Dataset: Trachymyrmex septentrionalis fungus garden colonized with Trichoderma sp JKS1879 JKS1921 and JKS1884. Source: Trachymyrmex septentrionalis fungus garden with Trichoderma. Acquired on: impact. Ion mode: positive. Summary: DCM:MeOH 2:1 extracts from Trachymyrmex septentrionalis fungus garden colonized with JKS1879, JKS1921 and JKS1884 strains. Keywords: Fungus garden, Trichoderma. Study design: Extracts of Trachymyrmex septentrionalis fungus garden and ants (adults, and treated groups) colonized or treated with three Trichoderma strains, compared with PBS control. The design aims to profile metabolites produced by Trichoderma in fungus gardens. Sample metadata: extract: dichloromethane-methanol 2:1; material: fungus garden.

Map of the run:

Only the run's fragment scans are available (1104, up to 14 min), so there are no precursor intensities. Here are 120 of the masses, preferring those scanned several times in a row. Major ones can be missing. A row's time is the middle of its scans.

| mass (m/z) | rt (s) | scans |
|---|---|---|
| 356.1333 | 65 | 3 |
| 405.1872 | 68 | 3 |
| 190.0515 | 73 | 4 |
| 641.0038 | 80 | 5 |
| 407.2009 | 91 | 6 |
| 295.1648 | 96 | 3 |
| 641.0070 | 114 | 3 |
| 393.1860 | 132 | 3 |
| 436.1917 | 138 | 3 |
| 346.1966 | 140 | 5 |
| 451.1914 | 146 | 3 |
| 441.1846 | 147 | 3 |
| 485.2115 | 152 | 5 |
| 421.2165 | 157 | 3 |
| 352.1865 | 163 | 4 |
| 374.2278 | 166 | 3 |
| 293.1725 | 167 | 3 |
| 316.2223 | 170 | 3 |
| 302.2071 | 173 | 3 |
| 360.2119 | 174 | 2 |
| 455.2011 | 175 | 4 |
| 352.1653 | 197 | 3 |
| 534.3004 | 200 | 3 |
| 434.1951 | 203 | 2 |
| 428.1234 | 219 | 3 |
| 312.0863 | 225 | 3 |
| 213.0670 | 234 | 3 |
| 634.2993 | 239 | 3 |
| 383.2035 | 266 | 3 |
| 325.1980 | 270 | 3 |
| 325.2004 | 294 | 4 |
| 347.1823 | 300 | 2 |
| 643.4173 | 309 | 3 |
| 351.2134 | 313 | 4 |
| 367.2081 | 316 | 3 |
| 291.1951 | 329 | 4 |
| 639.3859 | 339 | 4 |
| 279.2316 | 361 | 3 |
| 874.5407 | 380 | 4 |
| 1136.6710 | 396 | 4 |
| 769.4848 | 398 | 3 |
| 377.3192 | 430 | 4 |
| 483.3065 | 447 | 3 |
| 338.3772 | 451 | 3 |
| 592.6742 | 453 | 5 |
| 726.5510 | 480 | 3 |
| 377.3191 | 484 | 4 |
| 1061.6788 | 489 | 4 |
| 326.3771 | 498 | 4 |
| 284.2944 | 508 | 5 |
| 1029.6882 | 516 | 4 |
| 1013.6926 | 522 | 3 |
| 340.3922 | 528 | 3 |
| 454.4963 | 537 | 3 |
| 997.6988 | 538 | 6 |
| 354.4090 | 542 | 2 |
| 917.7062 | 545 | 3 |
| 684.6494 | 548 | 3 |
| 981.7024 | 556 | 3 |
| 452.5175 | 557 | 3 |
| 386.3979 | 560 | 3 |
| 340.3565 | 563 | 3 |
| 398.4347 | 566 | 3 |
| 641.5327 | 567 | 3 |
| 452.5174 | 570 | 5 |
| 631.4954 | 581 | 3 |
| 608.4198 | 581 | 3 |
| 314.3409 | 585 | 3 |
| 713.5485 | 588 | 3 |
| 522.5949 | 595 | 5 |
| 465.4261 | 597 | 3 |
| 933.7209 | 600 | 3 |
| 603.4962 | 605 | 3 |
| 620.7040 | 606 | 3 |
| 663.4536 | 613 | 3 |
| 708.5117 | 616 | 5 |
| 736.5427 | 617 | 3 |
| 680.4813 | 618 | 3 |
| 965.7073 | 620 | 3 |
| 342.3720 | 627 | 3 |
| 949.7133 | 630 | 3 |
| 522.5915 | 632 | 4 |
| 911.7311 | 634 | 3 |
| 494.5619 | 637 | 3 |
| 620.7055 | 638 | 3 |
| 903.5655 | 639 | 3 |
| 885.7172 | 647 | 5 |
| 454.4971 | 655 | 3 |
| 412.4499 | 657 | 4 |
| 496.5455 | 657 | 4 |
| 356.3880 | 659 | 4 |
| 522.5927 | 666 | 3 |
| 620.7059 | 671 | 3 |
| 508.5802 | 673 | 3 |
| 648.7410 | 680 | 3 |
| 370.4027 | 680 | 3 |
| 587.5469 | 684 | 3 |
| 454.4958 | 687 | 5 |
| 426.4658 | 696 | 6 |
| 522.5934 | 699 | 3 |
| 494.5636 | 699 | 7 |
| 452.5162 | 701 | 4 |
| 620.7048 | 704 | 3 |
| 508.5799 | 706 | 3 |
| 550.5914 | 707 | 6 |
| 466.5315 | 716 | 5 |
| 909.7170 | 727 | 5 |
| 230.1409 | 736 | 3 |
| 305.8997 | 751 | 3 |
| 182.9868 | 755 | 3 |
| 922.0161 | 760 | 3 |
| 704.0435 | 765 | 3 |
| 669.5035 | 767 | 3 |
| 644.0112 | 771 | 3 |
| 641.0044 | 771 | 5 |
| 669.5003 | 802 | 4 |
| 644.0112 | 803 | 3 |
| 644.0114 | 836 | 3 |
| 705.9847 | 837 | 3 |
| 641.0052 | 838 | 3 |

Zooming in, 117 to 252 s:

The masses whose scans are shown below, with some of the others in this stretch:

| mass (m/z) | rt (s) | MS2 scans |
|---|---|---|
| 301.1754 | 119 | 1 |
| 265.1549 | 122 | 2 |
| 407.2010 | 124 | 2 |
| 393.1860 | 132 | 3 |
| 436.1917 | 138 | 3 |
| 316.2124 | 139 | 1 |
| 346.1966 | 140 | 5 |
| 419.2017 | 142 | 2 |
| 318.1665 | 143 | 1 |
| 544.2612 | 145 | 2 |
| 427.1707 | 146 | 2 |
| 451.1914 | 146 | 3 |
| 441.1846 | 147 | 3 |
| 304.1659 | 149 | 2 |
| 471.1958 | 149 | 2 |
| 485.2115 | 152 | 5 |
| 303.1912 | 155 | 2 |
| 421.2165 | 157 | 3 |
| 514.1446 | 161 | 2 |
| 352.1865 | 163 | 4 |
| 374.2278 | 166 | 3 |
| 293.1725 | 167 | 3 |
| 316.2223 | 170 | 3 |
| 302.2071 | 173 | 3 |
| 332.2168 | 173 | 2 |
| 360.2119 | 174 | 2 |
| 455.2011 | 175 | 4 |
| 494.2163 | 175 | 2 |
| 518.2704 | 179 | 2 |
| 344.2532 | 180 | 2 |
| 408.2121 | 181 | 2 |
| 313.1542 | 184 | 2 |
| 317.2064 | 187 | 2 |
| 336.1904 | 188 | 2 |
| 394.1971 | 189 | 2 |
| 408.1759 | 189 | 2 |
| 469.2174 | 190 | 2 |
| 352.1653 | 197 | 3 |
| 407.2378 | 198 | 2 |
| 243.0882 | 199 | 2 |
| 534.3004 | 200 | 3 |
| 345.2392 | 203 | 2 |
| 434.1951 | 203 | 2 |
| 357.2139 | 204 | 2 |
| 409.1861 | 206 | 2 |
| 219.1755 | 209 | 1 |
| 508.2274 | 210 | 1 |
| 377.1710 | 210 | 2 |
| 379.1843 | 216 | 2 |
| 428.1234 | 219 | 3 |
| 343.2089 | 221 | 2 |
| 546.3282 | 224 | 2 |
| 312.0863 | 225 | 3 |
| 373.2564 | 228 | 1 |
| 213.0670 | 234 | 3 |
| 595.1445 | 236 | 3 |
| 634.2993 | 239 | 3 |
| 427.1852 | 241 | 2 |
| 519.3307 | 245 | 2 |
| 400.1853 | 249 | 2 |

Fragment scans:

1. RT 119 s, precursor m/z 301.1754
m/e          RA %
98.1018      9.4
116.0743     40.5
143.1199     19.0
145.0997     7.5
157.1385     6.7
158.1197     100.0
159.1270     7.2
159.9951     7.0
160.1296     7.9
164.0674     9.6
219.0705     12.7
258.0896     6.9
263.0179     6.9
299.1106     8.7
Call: Ion formula probably C14H25N2O5+. Some main peaks are unassigned, so the spectrum may be mixed.

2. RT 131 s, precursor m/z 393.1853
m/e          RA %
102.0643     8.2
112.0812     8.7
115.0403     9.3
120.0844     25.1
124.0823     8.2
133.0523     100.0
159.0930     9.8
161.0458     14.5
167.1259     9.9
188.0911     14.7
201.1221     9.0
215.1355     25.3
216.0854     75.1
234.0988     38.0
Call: Low-mass fragments fit 115.0403 C5H7O3+.

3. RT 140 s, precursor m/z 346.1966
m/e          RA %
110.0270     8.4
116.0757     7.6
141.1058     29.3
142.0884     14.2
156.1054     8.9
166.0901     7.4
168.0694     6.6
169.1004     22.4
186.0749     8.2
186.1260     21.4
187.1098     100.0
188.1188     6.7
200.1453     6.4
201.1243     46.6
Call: Likely formula C15H27N3O6 ([M+H]+, ion C15H28N3O6+).
Fragment ions:
187.1098 = C8H15N2O3+
188.1188 = C11H14N3+
200.1453 = C14H18N+
201.1243 = C9H17N2O3+
Candidates for C15H27N3O6 [M+H]+, with the chance of each:
4% Asp-Val-Leu, CC(C)CC(NC(=O)C(NC(=O)C(N)CC(=O)O)C(C)C)C(=O)O
4% Val-Asp-Ile, CCC(C)C(NC(=O)C(CC(=O)O)NC(=O)C(N)C(C)C)C(=O)O
4% Leu-Asp-Val, CC(C)CC(N)C(=O)NC(CC(=O)O)C(=O)NC(C(=O)O)C(C)C
3% Asp-Val-Ile, CCC(C)C(NC(=O)C(NC(=O)C(N)CC(=O)O)C(C)C)C(=O)O
85% other

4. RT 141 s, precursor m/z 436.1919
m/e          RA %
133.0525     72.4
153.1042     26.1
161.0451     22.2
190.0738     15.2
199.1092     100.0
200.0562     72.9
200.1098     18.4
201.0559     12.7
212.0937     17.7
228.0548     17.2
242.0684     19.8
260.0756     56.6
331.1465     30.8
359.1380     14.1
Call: Low-mass fragments fit 153.1042 C8H13N2O+.

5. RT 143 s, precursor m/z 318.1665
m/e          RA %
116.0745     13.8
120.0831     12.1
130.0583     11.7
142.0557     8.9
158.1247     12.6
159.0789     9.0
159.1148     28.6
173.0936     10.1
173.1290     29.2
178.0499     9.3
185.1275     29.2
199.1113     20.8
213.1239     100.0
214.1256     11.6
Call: No confident match or formula.

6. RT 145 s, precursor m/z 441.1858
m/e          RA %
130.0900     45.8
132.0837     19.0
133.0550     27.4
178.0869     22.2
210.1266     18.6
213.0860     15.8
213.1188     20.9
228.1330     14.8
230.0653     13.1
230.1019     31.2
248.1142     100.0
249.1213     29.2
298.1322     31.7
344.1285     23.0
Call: Unknown.

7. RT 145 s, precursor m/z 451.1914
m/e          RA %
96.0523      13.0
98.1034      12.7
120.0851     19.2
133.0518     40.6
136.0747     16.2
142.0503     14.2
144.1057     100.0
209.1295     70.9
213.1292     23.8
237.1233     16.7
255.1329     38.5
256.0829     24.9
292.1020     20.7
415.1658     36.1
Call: Low-mass fragments fit 142.0503 C6H8NO3+.

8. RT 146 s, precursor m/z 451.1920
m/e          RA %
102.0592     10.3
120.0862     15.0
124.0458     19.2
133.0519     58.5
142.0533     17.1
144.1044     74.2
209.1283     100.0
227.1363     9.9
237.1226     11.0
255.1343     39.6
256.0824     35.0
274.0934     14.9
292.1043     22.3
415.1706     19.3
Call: No annotation.

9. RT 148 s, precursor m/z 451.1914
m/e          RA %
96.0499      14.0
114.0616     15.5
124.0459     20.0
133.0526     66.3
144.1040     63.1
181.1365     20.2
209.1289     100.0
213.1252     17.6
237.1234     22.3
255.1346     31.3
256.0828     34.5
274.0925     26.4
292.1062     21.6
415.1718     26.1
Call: Neutral losses: 2 H2O to 415.1718.

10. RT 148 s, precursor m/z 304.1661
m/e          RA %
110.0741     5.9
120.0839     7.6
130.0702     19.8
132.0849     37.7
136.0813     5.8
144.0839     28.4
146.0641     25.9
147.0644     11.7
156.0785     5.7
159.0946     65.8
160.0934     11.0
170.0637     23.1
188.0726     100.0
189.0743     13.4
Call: Ion formula C16H22N3O3+; adduct and structure open. This scan alone may not settle the call. Some main peaks are unassigned, so the spectrum may be mixed.

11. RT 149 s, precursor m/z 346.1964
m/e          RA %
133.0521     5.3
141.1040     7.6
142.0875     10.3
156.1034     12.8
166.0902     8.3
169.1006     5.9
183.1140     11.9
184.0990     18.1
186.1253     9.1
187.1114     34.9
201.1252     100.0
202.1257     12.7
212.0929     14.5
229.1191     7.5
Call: Likely formula C15H27N3O6 ([M+H]+, ion C15H28N3O6+).
Fragment ions:
141.1040 = C7H13N2O+
142.0875 = C7H12NO2+
156.1034 = C8H14NO2+
183.1140 = C9H15N2O2+
184.0990 = C9H14NO3+
186.1253 = C8H16N3O2+
201.1252 = C9H17N2O3+
212.0929 = C10H14NO4+
229.1191 = C10H17N2O4+
Candidates for C15H27N3O6 [M+H]+, with the chance of each:
20% Leu-Asp-Val, CC(C)CC(N)C(=O)NC(CC(=O)O)C(=O)NC(C(=O)O)C(C)C
12% Asp-Leu-Val, CC(C)CC(NC(=O)C(N)CC(=O)O)C(=O)NC(C(=O)O)C(C)C
8% Asp-Ile-Val, CCC(C)C(NC(=O)C(N)CC(=O)O)C(=O)NC(C(=O)O)C(C)C
3% Ile-Asp-Val, CCC(C)C(N)C(=O)NC(CC(=O)O)C(=O)NC(C(=O)O)C(C)C
57% other

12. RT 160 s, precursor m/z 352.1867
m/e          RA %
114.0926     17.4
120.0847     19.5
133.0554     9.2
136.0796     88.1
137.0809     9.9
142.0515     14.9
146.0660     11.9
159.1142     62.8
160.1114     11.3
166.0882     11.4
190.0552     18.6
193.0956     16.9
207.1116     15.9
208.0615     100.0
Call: Likely formula C17H25N3O5 ([M+H]+, ion C17H26N3O5+). This scan alone may not settle the call.
Fragment ions:
114.0926 = C6H12NO+
142.0515 = C6H8NO3+
159.1142 = C7H15N2O2+
166.0882 = C9H12NO2+
208.0615 = C10H10NO4+
Candidates for C17H25N3O5 [M+H]+, with the chance of each:
19% Ser-Val-Phe, CC(C)C(NC(=O)C(N)CO)C(=O)NC(Cc1ccccc1)C(=O)O
5% Ser-Phe-Val, CC(C)C(NC(=O)C(Cc1ccccc1)NC(=O)C(N)CO)C(=O)O
3% Val-Ser-Phe, CC(C)C(N)C(=O)NC(CO)C(=O)NC(Cc1ccccc1)C(=O)O
3% Phe-Ser-Val, CC(C)C(NC(=O)C(CO)NC(=O)C(N)Cc1ccccc1)C(=O)O
70% other

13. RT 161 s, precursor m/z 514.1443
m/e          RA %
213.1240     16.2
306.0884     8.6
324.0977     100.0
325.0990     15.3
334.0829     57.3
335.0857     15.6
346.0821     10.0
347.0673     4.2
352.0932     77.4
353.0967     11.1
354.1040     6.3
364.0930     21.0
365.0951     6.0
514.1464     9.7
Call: Candidate ion formulas, none certain: C24H24N3O10+ 0.23. Neutral losses: C6H10O5 to 352.0932, C6H12O6 to 334.0829.

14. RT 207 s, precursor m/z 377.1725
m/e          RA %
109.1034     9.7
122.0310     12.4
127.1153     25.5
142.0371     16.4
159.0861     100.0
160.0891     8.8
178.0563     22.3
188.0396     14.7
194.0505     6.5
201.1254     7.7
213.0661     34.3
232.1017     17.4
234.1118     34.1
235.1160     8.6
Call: Likely formula C16H28N2O6S ([M+H]+, ion C16H29N2O6S+). This scan alone may not settle the call.
Fragment ions:
142.0371 = C5H6N2O3+•
178.0563 = C9H10N2S+•
188.0396 = C7H10NO3S+
194.0505 = C6H12NO4S+
201.1254 = C9H17N2O3+
232.1017 = C10H18NO3S+
Candidates for C16H28N2O6S [M+H]+, with the chance of each:
15% CCCCCC(=O)CCSCC(NC(=O)CCC(N)C(=O)O)C(=O)O (in silico)
85% other

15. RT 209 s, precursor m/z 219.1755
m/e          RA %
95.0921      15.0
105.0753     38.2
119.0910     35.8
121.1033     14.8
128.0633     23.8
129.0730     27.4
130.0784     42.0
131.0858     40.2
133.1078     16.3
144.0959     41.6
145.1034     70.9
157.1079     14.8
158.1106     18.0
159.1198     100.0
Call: Unknown.

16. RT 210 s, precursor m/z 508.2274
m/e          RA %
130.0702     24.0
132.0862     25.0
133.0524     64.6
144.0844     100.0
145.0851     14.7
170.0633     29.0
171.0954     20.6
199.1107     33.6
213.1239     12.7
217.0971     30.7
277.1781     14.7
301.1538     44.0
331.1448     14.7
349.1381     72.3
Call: Not annotated.

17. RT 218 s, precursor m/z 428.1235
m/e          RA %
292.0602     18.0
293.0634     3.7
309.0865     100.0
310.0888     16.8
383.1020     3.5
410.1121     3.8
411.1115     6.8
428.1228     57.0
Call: Ion formula probably C24H18N3O5+.
Fragment ions:
292.0602 = C17H10NO4+
309.0865 = C17H13N2O4+
428.1228 = precursor

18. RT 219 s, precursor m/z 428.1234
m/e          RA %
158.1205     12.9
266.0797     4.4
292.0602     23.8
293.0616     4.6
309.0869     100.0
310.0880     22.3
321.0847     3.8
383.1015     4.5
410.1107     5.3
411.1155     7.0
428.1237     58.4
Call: Ion formula probably C24H18N3O5+.
Fragment ions:
292.0602 = C17H10NO4+
309.0869 = C17H13N2O4+
428.1237 = precursor

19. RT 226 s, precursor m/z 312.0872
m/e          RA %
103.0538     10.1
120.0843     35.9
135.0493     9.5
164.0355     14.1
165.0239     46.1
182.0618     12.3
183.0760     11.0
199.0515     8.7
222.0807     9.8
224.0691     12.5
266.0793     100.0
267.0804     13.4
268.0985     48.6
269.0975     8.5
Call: Ion formula C17H14NO5+; adduct and structure open. This scan alone may not settle the call.

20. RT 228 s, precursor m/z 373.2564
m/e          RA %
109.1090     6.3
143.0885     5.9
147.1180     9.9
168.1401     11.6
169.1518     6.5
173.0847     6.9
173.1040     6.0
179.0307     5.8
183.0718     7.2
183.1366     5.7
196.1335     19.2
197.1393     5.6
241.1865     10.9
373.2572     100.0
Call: Low-mass fragments fit 168.1401 C10H18NO+, 147.1180 C11H15+.

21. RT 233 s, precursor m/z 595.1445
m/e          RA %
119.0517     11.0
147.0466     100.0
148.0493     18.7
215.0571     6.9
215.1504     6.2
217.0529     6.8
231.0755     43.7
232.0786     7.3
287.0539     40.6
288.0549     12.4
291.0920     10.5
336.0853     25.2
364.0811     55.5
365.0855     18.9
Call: Ion formula C30H27O13+; adduct and structure open. This scan alone may not settle the call. Some main peaks are unassigned, so the spectrum may be mixed.

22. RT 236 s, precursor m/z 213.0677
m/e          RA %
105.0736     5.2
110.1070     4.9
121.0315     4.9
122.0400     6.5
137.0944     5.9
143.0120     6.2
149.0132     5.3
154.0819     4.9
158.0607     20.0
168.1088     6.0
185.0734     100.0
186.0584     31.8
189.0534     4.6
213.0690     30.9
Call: Neutral losses: HCN to 186.0584, CO to 185.0734.

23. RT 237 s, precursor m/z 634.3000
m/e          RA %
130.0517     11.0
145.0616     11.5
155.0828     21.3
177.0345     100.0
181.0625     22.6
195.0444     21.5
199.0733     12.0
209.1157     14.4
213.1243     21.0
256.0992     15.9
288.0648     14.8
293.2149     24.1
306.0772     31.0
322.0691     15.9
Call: Ion formula probably C28H48N3O11S+.
Fragment ions:
130.0517 = C5H8NO3+
145.0616 = C5H9N2O3+
155.0828 = C7H11N2O2+
181.0625 = C8H9N2O3+
199.0733 = C8H11N2O4+
209.1157 = C7H17N2O5+
213.1243 = C10H17N2O3+

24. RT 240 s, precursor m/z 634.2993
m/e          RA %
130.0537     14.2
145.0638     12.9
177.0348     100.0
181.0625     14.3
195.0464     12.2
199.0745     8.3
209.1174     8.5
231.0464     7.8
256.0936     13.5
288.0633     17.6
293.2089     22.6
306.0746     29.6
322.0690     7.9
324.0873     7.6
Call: Ion formula probably C28H48N3O11S+.
Fragment ions:
130.0537 = C8H6N2+•
145.0638 = C8H7N3+•
181.0625 = C8H9N2O3+
195.0464 = C13H7O2+
199.0745 = C5H15N2O4S+
209.1174 = C12H17O3+
288.0633 = C13H10N3O5+
293.2089 = C13H29N2O5+
306.0746 = C13H12N3O6+

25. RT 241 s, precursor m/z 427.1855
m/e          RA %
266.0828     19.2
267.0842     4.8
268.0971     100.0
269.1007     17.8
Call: Ion formula probably C23H27N2O6+.
Fragment ions:
266.0828 = C16H12NO3+
268.0971 = C16H14NO3+

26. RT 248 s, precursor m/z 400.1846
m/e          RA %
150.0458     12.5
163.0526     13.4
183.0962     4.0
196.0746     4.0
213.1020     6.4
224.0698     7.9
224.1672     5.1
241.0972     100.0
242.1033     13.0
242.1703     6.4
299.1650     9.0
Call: Likely formula C21H25N3O5 ([M+H]+, ion C21H26N3O5+). Likely class: Carboxylic acids and derivatives.
Fragment ions:
213.1020 = C13H13N2O+
224.1672 = C13H22NO2+
241.0972 = C14H13N2O2+
299.1650 = C19H23O3+

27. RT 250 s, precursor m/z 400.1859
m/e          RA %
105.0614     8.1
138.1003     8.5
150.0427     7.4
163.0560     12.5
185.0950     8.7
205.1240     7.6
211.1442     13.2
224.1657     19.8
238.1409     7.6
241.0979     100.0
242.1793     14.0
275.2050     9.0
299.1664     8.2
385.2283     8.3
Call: Ion formula probably C21H26N3O5+.
Fragment ions:
163.0560 = C13H7+
205.1240 = C13H17O2+
211.1442 = C11H19N2O2+
224.1657 = C13H22NO2+
241.0979 = C14H13N2O2+
242.1793 = C16H22N2+•
299.1664 = C19H23O3+

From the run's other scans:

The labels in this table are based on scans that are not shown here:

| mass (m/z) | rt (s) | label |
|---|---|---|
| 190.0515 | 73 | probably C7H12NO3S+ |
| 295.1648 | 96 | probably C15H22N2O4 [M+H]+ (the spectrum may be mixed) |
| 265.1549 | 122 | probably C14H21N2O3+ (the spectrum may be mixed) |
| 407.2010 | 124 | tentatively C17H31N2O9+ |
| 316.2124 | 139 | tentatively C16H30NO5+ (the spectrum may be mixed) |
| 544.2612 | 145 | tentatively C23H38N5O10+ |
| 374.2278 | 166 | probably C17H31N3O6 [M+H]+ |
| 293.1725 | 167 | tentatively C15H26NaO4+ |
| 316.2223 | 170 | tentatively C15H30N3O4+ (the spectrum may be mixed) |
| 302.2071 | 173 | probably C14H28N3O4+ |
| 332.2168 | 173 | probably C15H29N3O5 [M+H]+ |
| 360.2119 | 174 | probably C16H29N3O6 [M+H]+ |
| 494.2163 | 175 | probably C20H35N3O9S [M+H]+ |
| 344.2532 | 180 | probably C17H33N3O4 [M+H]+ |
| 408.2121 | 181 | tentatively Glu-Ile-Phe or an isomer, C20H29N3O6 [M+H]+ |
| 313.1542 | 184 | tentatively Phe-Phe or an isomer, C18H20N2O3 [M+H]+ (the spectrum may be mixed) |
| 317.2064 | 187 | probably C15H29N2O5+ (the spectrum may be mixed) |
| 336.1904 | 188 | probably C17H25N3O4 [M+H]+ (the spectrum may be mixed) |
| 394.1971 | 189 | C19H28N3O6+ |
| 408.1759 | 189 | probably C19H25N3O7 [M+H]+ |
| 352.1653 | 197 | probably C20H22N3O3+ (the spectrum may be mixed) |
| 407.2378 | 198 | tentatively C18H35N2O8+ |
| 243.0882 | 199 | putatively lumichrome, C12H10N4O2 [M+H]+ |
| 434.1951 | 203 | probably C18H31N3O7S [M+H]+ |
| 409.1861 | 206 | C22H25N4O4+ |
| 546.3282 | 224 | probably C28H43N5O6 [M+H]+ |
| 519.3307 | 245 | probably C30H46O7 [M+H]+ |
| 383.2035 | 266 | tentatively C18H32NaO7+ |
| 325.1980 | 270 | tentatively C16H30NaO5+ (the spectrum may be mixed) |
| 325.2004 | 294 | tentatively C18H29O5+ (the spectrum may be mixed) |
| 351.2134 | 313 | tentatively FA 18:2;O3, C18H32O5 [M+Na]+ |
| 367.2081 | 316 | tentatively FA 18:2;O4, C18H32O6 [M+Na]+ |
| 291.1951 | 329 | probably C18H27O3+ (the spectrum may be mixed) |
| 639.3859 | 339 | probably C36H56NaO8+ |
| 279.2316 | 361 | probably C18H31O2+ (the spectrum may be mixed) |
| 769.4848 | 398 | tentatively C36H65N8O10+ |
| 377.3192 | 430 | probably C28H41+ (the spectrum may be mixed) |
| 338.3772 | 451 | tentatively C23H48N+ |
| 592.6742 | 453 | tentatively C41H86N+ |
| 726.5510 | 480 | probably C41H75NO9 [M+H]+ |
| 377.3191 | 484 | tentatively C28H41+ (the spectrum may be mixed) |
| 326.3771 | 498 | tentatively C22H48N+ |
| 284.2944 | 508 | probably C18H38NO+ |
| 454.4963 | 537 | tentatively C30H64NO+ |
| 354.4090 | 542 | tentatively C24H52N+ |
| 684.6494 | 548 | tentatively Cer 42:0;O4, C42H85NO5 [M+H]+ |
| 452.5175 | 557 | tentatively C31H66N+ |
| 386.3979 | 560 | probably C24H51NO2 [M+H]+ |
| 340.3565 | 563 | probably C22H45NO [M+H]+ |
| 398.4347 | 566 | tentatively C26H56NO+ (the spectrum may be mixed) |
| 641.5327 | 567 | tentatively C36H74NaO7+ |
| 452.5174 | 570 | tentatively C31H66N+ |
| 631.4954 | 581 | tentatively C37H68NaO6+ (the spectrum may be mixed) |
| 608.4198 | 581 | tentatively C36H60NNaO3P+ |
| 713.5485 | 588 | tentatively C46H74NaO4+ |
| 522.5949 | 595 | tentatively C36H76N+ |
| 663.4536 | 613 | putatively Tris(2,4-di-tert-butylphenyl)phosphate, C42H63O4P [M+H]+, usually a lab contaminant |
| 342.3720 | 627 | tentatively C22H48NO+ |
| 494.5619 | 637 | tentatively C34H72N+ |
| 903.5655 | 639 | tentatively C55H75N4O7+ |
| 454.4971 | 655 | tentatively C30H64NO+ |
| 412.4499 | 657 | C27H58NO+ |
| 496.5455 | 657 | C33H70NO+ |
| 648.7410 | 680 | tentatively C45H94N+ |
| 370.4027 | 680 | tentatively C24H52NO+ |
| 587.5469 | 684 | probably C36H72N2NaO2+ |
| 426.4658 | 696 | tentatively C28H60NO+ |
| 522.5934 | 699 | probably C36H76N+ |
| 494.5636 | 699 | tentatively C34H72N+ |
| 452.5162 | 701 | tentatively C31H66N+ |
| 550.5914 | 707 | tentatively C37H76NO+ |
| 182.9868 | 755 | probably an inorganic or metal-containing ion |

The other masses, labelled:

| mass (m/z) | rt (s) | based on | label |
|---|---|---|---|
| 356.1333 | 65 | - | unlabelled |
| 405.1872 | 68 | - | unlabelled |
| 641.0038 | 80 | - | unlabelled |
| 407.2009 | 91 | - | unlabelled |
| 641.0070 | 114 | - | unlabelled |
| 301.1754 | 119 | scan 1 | tentatively C14H25N2O5+ (the spectrum may be mixed) |
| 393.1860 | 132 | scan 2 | unlabelled |
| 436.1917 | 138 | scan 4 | unlabelled |
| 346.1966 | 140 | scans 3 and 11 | probably C15H27N3O6 [M+H]+ |
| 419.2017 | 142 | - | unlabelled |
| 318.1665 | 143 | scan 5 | unlabelled |
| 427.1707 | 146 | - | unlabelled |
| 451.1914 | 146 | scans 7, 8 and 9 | unlabelled |
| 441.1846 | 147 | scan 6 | unlabelled |
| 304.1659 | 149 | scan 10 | probably C16H22N3O3+ (the spectrum may be mixed) |
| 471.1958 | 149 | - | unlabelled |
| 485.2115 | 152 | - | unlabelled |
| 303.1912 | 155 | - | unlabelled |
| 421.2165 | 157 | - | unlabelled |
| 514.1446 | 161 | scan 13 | unlabelled |
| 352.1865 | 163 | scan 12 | probably C17H25N3O5 [M+H]+ |
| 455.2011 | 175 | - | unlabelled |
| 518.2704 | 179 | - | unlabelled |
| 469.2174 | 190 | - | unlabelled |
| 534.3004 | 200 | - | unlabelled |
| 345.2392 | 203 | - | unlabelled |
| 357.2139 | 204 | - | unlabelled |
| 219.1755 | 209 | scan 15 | unlabelled |
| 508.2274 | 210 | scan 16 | unlabelled |
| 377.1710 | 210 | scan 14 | probably C16H28N2O6S [M+H]+ |
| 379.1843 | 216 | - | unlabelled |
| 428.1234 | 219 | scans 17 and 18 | tentatively C24H18N3O5+ |
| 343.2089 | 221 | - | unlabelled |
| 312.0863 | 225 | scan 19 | probably C17H14NO5+ |
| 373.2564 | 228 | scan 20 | unlabelled |
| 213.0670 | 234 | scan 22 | unlabelled |
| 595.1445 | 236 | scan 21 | probably C30H27O13+ (the spectrum may be mixed) |
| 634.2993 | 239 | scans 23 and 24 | tentatively C28H48N3O11S+ |
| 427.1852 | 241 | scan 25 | tentatively C23H27N2O6+ |
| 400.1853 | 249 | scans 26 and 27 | probably C21H25N3O5 [M+H]+ |
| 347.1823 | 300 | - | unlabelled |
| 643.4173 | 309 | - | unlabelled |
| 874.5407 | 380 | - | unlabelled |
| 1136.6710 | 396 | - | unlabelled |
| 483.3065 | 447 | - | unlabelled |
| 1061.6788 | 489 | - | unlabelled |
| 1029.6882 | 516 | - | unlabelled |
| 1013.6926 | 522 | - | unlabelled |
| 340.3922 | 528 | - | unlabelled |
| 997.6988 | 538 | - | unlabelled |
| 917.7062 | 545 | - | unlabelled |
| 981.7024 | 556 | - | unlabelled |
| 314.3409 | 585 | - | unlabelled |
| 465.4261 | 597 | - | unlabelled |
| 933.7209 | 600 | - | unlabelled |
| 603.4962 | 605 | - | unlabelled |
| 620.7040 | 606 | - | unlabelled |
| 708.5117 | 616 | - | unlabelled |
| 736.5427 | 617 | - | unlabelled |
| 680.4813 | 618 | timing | probably [M+NH4]+ of the molecule that gives 663.4536 (putatively Tris(2,4-di-tert-butylphenyl)phosphate), usually a lab contaminant |
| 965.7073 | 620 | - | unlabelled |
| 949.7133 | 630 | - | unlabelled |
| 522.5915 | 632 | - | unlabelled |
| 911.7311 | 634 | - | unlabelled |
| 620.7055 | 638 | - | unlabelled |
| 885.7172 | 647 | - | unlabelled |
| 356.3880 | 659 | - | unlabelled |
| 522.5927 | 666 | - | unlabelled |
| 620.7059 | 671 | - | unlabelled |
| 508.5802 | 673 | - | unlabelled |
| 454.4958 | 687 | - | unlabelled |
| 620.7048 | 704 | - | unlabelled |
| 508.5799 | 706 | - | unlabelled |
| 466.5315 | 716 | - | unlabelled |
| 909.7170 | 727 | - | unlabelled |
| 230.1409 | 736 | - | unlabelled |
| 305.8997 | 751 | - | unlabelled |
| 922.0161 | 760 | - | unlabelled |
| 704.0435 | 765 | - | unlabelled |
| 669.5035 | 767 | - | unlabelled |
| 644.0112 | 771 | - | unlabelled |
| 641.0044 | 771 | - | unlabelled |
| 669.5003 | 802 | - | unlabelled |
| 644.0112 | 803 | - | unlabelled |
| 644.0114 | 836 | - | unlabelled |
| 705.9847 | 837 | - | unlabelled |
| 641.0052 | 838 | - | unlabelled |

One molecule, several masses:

- At 613 s, 2 masses probably come from one molecule, putatively Tris(2,4-di-tert-butylphenyl)phosphate (C42H63O4P), usually a lab contaminant: 663.4536 [M+H]+ and 680.4813 [M+NH4]+.